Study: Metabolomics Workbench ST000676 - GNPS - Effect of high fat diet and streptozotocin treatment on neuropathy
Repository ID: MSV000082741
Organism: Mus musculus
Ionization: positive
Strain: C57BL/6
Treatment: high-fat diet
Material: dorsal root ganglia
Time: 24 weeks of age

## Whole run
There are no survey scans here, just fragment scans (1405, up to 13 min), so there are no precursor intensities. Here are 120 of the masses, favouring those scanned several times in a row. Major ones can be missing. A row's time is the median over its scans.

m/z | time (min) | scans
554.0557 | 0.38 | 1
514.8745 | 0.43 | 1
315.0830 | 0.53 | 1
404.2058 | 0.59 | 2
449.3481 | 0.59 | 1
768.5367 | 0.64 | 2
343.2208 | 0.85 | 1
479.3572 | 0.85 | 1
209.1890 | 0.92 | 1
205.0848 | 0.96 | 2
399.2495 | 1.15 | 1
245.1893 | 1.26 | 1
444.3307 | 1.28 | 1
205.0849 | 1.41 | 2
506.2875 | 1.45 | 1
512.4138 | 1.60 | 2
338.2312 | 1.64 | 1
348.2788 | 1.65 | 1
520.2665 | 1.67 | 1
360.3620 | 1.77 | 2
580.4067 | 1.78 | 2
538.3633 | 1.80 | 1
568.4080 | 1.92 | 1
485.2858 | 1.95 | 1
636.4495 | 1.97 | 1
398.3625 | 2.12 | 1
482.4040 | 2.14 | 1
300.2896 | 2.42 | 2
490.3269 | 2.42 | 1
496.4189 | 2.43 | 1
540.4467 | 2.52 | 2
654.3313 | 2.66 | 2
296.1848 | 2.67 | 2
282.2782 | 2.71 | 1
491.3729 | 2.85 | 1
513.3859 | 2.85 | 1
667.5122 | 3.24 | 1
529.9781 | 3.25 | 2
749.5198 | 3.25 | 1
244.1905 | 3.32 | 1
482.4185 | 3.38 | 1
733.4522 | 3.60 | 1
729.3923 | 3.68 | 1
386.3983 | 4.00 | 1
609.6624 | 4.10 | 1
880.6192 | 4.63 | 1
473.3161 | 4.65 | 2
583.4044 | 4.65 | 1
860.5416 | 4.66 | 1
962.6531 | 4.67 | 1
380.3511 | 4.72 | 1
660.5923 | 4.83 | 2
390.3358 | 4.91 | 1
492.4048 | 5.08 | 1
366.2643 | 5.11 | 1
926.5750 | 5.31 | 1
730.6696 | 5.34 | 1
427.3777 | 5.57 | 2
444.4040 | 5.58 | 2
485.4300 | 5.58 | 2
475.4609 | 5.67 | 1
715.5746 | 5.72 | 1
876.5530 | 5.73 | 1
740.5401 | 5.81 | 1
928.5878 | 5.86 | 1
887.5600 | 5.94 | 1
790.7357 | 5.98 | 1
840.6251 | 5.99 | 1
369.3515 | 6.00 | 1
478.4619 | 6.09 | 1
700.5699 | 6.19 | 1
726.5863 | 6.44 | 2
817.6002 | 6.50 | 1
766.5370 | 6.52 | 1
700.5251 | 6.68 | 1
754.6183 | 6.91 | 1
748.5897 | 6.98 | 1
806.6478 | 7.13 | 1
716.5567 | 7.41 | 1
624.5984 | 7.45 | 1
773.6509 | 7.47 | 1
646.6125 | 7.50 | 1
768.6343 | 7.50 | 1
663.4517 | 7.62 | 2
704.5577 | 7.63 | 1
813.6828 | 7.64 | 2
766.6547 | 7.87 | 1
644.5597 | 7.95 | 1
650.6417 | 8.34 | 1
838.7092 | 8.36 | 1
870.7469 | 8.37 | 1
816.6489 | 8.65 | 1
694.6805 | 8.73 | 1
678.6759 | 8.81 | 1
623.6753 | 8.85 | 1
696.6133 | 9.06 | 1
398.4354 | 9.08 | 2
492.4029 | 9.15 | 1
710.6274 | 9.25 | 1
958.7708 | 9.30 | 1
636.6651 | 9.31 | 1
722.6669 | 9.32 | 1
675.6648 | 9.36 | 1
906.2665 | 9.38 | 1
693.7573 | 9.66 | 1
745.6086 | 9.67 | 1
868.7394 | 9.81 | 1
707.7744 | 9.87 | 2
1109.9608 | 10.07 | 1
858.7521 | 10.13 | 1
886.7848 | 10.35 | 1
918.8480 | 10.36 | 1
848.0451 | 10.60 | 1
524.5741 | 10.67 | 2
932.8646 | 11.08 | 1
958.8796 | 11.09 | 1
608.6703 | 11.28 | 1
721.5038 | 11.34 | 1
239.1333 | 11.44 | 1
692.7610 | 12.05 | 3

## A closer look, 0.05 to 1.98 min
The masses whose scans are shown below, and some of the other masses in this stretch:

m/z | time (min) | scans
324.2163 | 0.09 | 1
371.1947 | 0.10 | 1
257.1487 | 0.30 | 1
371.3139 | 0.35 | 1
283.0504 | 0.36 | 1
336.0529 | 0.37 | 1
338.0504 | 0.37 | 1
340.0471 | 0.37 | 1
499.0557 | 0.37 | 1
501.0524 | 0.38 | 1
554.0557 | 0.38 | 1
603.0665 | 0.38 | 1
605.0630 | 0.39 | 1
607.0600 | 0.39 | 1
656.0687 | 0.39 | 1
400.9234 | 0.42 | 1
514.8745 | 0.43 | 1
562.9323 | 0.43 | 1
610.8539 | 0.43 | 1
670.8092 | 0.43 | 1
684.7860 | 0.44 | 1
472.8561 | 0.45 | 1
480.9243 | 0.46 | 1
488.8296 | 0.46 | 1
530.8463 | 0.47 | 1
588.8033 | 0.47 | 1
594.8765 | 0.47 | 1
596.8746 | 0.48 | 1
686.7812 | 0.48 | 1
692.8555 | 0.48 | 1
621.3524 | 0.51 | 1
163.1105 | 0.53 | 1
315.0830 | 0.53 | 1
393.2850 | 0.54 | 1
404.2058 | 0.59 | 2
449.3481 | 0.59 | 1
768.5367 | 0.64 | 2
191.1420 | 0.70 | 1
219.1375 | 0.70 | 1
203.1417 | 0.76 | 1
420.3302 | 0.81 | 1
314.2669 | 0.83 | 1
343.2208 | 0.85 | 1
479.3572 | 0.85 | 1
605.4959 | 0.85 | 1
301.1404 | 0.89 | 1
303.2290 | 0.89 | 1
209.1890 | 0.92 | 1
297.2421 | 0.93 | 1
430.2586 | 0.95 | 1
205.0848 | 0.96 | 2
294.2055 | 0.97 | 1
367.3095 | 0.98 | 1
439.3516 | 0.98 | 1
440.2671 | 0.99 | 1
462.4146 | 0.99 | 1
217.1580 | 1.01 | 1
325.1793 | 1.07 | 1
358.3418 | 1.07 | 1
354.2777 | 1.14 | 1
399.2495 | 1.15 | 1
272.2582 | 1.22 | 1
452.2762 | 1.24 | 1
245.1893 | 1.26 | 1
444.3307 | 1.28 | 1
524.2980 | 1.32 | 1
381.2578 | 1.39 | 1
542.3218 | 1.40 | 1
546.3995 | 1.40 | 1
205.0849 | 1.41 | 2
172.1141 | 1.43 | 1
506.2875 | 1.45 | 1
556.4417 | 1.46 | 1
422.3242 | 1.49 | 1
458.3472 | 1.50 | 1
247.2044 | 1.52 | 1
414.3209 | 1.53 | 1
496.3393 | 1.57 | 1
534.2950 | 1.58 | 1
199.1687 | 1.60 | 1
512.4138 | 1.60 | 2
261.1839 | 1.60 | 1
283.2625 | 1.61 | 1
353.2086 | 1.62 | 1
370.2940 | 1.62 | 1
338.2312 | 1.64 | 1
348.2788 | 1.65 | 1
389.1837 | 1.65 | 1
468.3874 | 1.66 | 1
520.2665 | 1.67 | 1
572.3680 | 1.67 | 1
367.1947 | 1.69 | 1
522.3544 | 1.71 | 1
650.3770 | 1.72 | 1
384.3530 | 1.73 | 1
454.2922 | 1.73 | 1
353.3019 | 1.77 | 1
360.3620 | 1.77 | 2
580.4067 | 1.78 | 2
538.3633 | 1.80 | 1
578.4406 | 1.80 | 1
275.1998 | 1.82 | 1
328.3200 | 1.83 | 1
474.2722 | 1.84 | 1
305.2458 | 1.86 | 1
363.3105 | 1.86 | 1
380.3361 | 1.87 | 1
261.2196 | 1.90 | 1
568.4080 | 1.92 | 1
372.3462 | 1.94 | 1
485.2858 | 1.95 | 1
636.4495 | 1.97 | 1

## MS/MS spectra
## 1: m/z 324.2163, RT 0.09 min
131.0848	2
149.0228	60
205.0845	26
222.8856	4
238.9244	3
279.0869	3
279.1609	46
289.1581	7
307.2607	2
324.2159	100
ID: The ion is C18H30NO4+. A better scan would help confirm this.

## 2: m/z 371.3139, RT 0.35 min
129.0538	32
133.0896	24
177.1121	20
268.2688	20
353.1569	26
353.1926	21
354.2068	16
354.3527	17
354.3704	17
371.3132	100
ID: Ion formula probably C22H43O4+. The call may need more than this one scan.

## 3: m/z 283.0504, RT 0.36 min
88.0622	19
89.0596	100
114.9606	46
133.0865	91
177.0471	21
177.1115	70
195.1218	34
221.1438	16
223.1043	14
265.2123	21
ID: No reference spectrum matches. Formula: undetermined. By mass alone: 133.0865 C6H13O3+. Commonly read as 133.0865 (polyethylene glycol unit), though other structures fit.

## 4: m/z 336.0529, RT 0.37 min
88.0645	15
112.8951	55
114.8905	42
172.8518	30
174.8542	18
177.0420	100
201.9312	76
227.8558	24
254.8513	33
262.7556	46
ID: Likely inorganic or metal-containing ion. (p = 0.80)

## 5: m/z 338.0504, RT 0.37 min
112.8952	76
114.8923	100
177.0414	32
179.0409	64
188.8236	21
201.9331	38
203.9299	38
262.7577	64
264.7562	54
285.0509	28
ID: Likely inorganic or metal-containing ion. (p = 0.80)

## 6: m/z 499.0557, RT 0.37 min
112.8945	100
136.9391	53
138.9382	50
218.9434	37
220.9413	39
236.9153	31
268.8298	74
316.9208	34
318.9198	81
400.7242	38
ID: Likely inorganic or metal-containing ion. (p = 0.80)

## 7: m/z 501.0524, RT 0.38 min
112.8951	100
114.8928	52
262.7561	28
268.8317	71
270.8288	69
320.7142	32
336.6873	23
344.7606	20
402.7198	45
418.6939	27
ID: Likely inorganic or metal-containing ion. (p = 0.80)

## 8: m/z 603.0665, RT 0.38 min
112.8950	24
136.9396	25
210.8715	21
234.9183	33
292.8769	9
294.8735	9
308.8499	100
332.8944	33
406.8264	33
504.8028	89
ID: Likely inorganic or metal-containing ion. (p = 0.80)

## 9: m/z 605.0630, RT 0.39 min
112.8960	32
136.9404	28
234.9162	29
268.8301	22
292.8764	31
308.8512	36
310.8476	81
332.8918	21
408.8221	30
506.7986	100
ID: Likely inorganic or metal-containing ion. (p = 0.80)

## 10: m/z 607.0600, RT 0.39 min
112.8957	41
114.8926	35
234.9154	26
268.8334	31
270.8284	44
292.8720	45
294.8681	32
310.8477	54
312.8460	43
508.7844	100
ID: Likely inorganic or metal-containing ion. (p = 0.80)

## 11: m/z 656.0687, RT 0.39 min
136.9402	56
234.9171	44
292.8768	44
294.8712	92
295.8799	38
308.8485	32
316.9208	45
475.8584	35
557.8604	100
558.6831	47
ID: Likely inorganic or metal-containing ion. A better scan would help confirm this. (p = 0.75)

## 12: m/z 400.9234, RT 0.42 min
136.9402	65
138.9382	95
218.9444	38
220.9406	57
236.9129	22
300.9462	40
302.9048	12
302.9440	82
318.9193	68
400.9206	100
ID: Likely inorganic or metal-containing ion. (p = 0.80)

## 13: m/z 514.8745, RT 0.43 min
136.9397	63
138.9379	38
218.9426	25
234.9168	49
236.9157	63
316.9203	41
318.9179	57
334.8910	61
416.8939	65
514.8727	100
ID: Likely inorganic or metal-containing ion. (p = 0.80)

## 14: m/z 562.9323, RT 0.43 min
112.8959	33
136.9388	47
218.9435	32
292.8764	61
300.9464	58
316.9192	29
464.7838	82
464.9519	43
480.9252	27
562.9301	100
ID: Likely inorganic or metal-containing ion. (p = 0.80)

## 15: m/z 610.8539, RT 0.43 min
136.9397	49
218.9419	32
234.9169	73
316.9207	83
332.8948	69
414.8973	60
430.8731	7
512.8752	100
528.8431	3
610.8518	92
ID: Likely inorganic or metal-containing ion. (p = 0.80)

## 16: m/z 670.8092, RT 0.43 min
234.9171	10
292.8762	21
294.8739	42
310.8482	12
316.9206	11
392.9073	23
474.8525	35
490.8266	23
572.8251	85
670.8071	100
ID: Likely inorganic or metal-containing ion. (p = 0.80)

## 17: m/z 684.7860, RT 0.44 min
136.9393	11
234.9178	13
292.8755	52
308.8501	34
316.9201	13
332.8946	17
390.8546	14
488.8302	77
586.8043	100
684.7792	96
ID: Likely inorganic or metal-containing ion. (p = 0.80)

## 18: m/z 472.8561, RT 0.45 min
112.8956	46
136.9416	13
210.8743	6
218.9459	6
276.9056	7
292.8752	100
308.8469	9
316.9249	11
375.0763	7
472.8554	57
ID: Likely inorganic or metal-containing ion. (p = 0.80)

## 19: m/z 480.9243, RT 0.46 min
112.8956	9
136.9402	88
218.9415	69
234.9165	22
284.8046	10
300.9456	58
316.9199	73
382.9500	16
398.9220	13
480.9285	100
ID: Likely inorganic or metal-containing ion. (p = 0.80)

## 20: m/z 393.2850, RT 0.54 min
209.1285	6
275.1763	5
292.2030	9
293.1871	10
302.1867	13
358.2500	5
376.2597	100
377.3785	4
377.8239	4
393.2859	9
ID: The ion is C21H37N4O3+. (p = 0.97). Class: Benzene and substituted derivatives.
Peak assignments: 209.1285: C11H17N2O2+ | 275.1763: C16H23N2O2+ | 293.1871: C16H25N2O3+ | 302.1867: C19H26O3+• | 358.2500: C21H32N3O2+ (H2O + NH3 lost) | 376.2597: C21H34N3O3+ (NH3 lost) | 393.2859: C21H37N4O3+ precursor

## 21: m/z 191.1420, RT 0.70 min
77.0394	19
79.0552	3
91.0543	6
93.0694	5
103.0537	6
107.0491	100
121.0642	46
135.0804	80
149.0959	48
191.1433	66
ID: The ion is C13H19O+. (p = 1.00).
Peak assignments: 77.0394: C6H5+ | 91.0543: C7H7+ | 93.0694: C7H9+ (C6H10O lost) | 103.0537: C8H7+ (C5H12O lost) | 107.0491: C7H7O+ (C6H12 lost) | 121.0642: C8H9O+ (C5H10 lost) | 135.0804: C9H11O+ (C4H8 lost) | 149.0959: C10H13O+ (C3H6 lost) | 191.1433: C13H19O+ precursor

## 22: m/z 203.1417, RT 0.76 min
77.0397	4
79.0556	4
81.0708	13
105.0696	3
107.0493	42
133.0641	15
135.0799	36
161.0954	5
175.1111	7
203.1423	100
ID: The ion is C14H19O+. (p = 1.00). Class: Phenol ethers.
Peak assignments: 81.0708: C6H9+ | 105.0696: C8H9+ (C6H10O lost) | 107.0493: C7H7O+ (C7H12 lost) | 133.0641: C9H9O+ (C5H10 lost) | 135.0799: C9H11O+ (C5H8 lost) | 161.0954: C11H13O+ (C3H6 lost) | 175.1111: C12H15O+ (C2H4 lost) | 203.1423: C14H19O+ precursor

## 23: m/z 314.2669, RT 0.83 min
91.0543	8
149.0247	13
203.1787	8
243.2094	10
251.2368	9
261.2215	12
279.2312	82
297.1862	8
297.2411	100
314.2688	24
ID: C18H36NO3+; most likely C18H32O3 as [M+NH4]+. No structure assigned. (p = 0.86).
Peak assignments: 91.0543: C7H7+ | 203.1787: C15H23+ | 243.2094: C18H27+ | 251.2368: C17H31O+ (CH5NO2 lost) | 261.2215: C18H29O+ (2 H2O + NH3 lost) | 279.2312: C18H31O2+ (H2O + NH3 lost) | 297.2411: C18H33O3+ (NH3 lost) | 314.2688: C18H36NO3+ precursor

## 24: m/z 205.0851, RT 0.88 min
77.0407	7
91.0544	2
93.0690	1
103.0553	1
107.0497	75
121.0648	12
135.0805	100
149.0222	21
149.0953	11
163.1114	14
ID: The ion is C12H13O3+. (p = 0.94).
Peak assignments: 107.0497: C7H7O+ (C5H6O2 lost) | 121.0648: C8H9O+ (C4H4O2 lost) | 135.0805: C9H11O+ (C3H2O2 lost) | 149.0222: C8H5O3+ (C4H8 lost) | 149.0953: C10H13O+ (C2O2 lost)

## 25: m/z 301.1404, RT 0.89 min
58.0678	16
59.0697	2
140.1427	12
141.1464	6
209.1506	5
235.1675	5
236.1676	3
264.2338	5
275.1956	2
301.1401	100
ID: Ion formula probably C16H22NaO4+. Another ion of the same compound would help confirm this.

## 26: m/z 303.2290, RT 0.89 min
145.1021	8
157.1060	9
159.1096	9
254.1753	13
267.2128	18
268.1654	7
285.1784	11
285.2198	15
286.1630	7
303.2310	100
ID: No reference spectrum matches. Formula: undetermined. Neutral losses: H2O to 285.2198.

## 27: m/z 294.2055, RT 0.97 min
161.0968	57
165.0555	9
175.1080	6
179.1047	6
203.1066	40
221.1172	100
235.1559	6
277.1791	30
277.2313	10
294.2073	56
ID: The ion is C17H28NO3+. (p = 1.00).
Peak assignments: 161.0968: C11H13O+ | 165.0555: C9H9O3+ | 221.1172: C13H17O3+ (C4H11N lost) | 277.1791: C17H25O3+ (NH3 lost) | 294.2073: C17H28NO3+ precursor

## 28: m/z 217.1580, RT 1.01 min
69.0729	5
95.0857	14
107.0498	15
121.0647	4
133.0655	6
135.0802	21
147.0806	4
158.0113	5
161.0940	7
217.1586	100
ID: The ion is C15H21O+. (p = 1.00).
Peak assignments: 95.0857: C7H11+ | 107.0498: C7H7O+ | 121.0647: C8H9O+ (C7H12 lost) | 133.0655: C9H9O+ (C6H12 lost) | 135.0802: C9H11O+ (C6H10 lost) | 147.0806: C10H11O+ (C5H10 lost) | 217.1586: C15H21O+ precursor

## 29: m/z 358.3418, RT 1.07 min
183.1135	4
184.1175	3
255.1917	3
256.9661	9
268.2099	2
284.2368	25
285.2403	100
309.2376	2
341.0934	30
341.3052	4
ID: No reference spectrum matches. Candidate ion formulas, none certain: C20H44N3O2+, score 0.09.

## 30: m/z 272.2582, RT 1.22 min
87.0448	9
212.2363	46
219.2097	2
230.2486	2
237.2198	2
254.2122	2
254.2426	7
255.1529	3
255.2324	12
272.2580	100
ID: C16H34NO2+; most likely C16H33NO2 as [M+H]+. No structure assigned. (p = 0.94).
Structure candidates for C16H33NO2 [M+H]+, most likely first: CCCCCCCCCCCCNCCOC(C)=O (in silico) 13% | something else 87%
Peak assignments: 87.0448: C4H7O2+ | 212.2363: C14H30N+ (C2H4O2 lost) | 219.2097: C16H27+ (2 H2O + NH3 lost) | 230.2486: C14H32NO+ (C2H2O lost) | 237.2198: C16H29O+ (H2O + NH3 lost) | 255.2324: C16H31O2+ (NH3 lost) | 272.2580: C16H34NO2+ precursor

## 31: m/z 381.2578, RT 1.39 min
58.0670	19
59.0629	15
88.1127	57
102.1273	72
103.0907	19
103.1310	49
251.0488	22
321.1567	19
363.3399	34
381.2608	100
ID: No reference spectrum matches. Formula: undetermined. By mass alone: 102.1273 C6H16N+, 88.1127 C5H14N+.

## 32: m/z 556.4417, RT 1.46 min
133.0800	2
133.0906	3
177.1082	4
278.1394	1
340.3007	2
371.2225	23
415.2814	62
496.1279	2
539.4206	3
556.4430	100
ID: Ion formula probably C28H62NO9+. A better scan would help confirm this.

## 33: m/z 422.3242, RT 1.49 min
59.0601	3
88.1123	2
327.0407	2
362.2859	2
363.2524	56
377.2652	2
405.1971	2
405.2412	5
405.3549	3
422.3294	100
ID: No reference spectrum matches. Formula: undetermined. Neutral losses: C3H9N to 363.2524. By mass alone: 59.0601 C2H7N2+.

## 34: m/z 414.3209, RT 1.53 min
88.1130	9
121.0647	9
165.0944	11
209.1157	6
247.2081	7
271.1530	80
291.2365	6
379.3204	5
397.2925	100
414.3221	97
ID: C23H44NO5+; most likely C23H40O5 as [M+NH4]+. No structure assigned. (p = 0.98).
Structure candidates for C23H40O5 [M+NH4]+, most likely first: CCCCCCC(C)(C)c1ccc(OCCOCCOCCOCCO)cc1 43% | nonoxynol 4, CCCCCCCCCc1ccc(OCCOCCOCCOCCO)cc1 14% | CCCCCC(C)(CC)c1ccc(OCCOCCOCCOCCO)cc1 3% | something else 40%
Peak assignments: 121.0647: C8H9O+ | 209.1157: C12H17O3+ | 271.1530: C14H23O5+ | 397.2925: C23H41O5+ (NH3 lost) | 414.3221: C23H44NO5+ precursor

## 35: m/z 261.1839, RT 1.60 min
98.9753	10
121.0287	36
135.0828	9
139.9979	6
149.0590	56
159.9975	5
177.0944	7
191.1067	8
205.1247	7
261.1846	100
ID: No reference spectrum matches. Candidate ion formulas, none certain: C17H25O2+, score 0.44.

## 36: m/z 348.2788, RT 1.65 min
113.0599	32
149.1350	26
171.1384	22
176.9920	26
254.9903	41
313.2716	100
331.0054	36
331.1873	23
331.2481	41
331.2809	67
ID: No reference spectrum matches. Formula: undetermined. By mass alone: 113.0599 C6H9O2+.

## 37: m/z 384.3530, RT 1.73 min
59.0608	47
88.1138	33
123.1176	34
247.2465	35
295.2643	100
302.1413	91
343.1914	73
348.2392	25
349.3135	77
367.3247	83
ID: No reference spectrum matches. Formula: undetermined. By mass alone: 123.1176 C9H15+, 59.0608 C2H7N2+.

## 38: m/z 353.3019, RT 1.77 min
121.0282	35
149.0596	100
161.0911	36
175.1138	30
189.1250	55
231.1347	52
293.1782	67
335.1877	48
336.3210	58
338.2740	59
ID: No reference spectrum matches. Formula: undetermined.

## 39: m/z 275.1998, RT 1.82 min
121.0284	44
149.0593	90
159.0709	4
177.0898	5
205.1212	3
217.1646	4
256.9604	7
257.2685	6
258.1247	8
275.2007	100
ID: The ion is C18H27O2+. (p = 0.99).
Peak assignments: 121.0284: C7H5O2+ | 149.0593: C9H9O2+ | 177.0898: C11H13O2+ (C7H14 lost) | 275.2007: C18H27O2+ precursor

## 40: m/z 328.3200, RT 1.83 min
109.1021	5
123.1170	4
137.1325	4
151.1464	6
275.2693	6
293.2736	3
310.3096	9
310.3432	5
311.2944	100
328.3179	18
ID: The ion is C20H42NO2+. Another ion of the same compound would help confirm this. (p = 0.92).
Peak assignments: 109.1021: C8H13+ | 310.3096: C20H40NO+ (H2O lost) | 311.2944: C20H39O2+ (NH3 lost) | 328.3179: C20H42NO2+ precursor

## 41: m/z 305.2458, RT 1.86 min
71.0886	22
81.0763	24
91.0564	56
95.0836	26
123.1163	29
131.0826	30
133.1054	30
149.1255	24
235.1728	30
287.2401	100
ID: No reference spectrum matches. Formula: undetermined. By mass alone: 123.1163 C9H15+.

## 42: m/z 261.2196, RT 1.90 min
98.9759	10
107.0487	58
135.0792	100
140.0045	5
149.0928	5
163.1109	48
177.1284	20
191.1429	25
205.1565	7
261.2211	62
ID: The ion is C18H29O+. (p = 0.96).
Peak assignments: 107.0487: C7H7O+ | 135.0792: C9H11O+ | 163.1109: C11H15O+ (C7H14 lost) | 177.1284: C12H17O+ (C6H12 lost) | 191.1429: C13H19O+ (C5H10 lost) | 261.2211: C18H29O+ precursor

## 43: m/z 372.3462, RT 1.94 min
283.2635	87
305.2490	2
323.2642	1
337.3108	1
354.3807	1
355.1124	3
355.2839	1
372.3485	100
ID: The ion is C22H46NO3+. (p = 0.97).
Peak assignments: 283.2635: C18H35O2+ (C4H11NO lost) | 372.3485: C22H46NO3+ precursor

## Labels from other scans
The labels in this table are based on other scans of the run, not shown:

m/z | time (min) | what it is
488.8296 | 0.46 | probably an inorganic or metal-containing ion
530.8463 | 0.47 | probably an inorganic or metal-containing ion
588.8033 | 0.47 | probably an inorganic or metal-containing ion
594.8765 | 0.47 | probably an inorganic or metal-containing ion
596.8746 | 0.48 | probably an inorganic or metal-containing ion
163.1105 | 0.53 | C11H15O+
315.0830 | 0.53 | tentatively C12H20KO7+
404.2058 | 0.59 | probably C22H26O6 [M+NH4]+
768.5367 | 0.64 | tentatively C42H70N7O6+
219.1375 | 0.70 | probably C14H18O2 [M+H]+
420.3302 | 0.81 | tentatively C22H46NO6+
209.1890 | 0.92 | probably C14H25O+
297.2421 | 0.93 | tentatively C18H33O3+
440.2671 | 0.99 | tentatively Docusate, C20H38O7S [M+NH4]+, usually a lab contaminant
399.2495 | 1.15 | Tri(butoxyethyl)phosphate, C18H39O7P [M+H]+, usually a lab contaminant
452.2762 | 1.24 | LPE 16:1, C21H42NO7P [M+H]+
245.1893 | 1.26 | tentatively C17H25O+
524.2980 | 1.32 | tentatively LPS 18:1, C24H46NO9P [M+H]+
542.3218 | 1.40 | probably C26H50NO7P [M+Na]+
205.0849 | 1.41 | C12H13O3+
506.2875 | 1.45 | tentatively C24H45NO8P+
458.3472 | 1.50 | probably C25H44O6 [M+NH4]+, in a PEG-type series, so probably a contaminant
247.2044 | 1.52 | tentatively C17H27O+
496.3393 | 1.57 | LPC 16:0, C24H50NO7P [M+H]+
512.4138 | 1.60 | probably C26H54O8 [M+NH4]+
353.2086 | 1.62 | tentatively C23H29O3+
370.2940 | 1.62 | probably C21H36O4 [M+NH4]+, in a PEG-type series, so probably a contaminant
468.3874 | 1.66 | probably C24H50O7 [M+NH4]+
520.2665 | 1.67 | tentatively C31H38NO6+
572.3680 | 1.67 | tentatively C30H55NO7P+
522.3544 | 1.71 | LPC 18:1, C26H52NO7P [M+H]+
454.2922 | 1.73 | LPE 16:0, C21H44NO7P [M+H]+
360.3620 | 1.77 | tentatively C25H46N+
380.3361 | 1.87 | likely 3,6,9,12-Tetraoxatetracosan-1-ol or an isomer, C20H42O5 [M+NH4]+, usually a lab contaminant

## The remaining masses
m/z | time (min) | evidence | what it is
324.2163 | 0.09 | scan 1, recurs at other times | probably C18H30NO4+ (perhaps background, or a peak's tail)
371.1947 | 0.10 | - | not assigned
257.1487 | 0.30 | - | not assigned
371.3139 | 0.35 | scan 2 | tentatively C22H43O4+
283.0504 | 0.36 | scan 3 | not assigned
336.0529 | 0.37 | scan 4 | probably an inorganic or metal-containing ion
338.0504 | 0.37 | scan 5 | probably an inorganic or metal-containing ion
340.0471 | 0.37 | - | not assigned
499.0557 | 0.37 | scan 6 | probably an inorganic or metal-containing ion
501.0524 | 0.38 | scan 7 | probably an inorganic or metal-containing ion
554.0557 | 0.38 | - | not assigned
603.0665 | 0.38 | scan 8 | probably an inorganic or metal-containing ion
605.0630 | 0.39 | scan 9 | probably an inorganic or metal-containing ion
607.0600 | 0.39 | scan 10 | probably an inorganic or metal-containing ion
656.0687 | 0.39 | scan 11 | probably an inorganic or metal-containing ion
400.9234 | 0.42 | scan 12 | probably an inorganic or metal-containing ion
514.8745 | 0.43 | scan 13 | probably an inorganic or metal-containing ion
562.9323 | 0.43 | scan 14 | probably an inorganic or metal-containing ion
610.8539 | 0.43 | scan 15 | probably an inorganic or metal-containing ion
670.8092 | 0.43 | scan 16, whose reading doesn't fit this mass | not assigned
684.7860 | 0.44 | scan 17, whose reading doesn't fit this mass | not assigned
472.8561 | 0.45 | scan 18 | probably an inorganic or metal-containing ion
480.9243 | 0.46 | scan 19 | probably an inorganic or metal-containing ion
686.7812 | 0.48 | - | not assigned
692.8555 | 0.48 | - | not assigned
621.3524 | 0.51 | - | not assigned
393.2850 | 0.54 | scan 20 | C21H37N4O3+
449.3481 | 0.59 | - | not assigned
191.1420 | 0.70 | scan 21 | C13H19O+
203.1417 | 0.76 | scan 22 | C14H19O+
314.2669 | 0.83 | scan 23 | probably C18H32O3 [M+NH4]+
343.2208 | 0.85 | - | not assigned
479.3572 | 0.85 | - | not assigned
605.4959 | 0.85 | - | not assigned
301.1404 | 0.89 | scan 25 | tentatively C16H22NaO4+
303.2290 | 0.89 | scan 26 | not assigned
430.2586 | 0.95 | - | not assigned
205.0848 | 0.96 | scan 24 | C12H13O3+
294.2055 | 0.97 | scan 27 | C17H28NO3+
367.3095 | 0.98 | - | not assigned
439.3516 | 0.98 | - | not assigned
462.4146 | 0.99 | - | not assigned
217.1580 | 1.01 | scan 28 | C15H21O+
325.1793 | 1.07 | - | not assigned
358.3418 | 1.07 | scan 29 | not assigned
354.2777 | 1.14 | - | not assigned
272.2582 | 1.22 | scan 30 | probably C16H33NO2 [M+H]+
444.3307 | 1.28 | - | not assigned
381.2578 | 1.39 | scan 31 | not assigned
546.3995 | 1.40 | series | probably a PEG-type polymer or detergent, one of a series with steps of C2H4O
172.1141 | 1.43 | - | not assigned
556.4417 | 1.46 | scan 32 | tentatively C28H62NO9+
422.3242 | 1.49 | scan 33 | not assigned
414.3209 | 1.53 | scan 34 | probably C23H40O5 [M+NH4]+, in a PEG-type series, so probably a contaminant
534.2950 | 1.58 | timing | probably [M+K]+ of the molecule that gives 496.3393 (LPC 16:0)
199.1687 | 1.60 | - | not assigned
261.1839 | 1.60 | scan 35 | not assigned
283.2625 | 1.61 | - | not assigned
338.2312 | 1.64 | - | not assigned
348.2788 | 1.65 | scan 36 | not assigned
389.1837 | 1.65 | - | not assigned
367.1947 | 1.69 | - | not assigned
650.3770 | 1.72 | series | probably a PEG-type polymer or detergent, one of a series with steps of C2H4O
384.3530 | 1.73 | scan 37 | not assigned
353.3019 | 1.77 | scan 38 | not assigned
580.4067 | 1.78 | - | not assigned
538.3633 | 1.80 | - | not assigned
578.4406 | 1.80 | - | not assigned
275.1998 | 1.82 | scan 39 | C18H27O2+
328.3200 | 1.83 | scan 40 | probably C20H42NO2+
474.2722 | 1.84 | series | probably a PEG-type polymer or detergent, one of a series with steps of C2H4O
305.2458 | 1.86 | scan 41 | not assigned
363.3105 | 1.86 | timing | probably [M+H]+ of the molecule that gives 380.3361 (likely 3,6,9,12-Tetraoxatetracosan-1-ol or an isomer), usually a lab contaminant
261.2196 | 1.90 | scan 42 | C18H29O+
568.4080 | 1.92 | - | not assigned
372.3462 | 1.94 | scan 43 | C22H46NO3+
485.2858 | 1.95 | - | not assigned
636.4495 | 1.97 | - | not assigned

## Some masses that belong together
- At 1.57 min, 2 masses probably come from one molecule, LPC 16:0 (C24H50NO7P): 496.3393 [M+H]+ and 534.2950 [M+K]+.
- At 1.87 min, 2 masses probably come from one molecule, likely 3,6,9,12-Tetraoxatetracosan-1-ol or an isomer (C20H42O5), usually a lab contaminant: 380.3361 [M+NH4]+ and 363.3105 [M+H]+.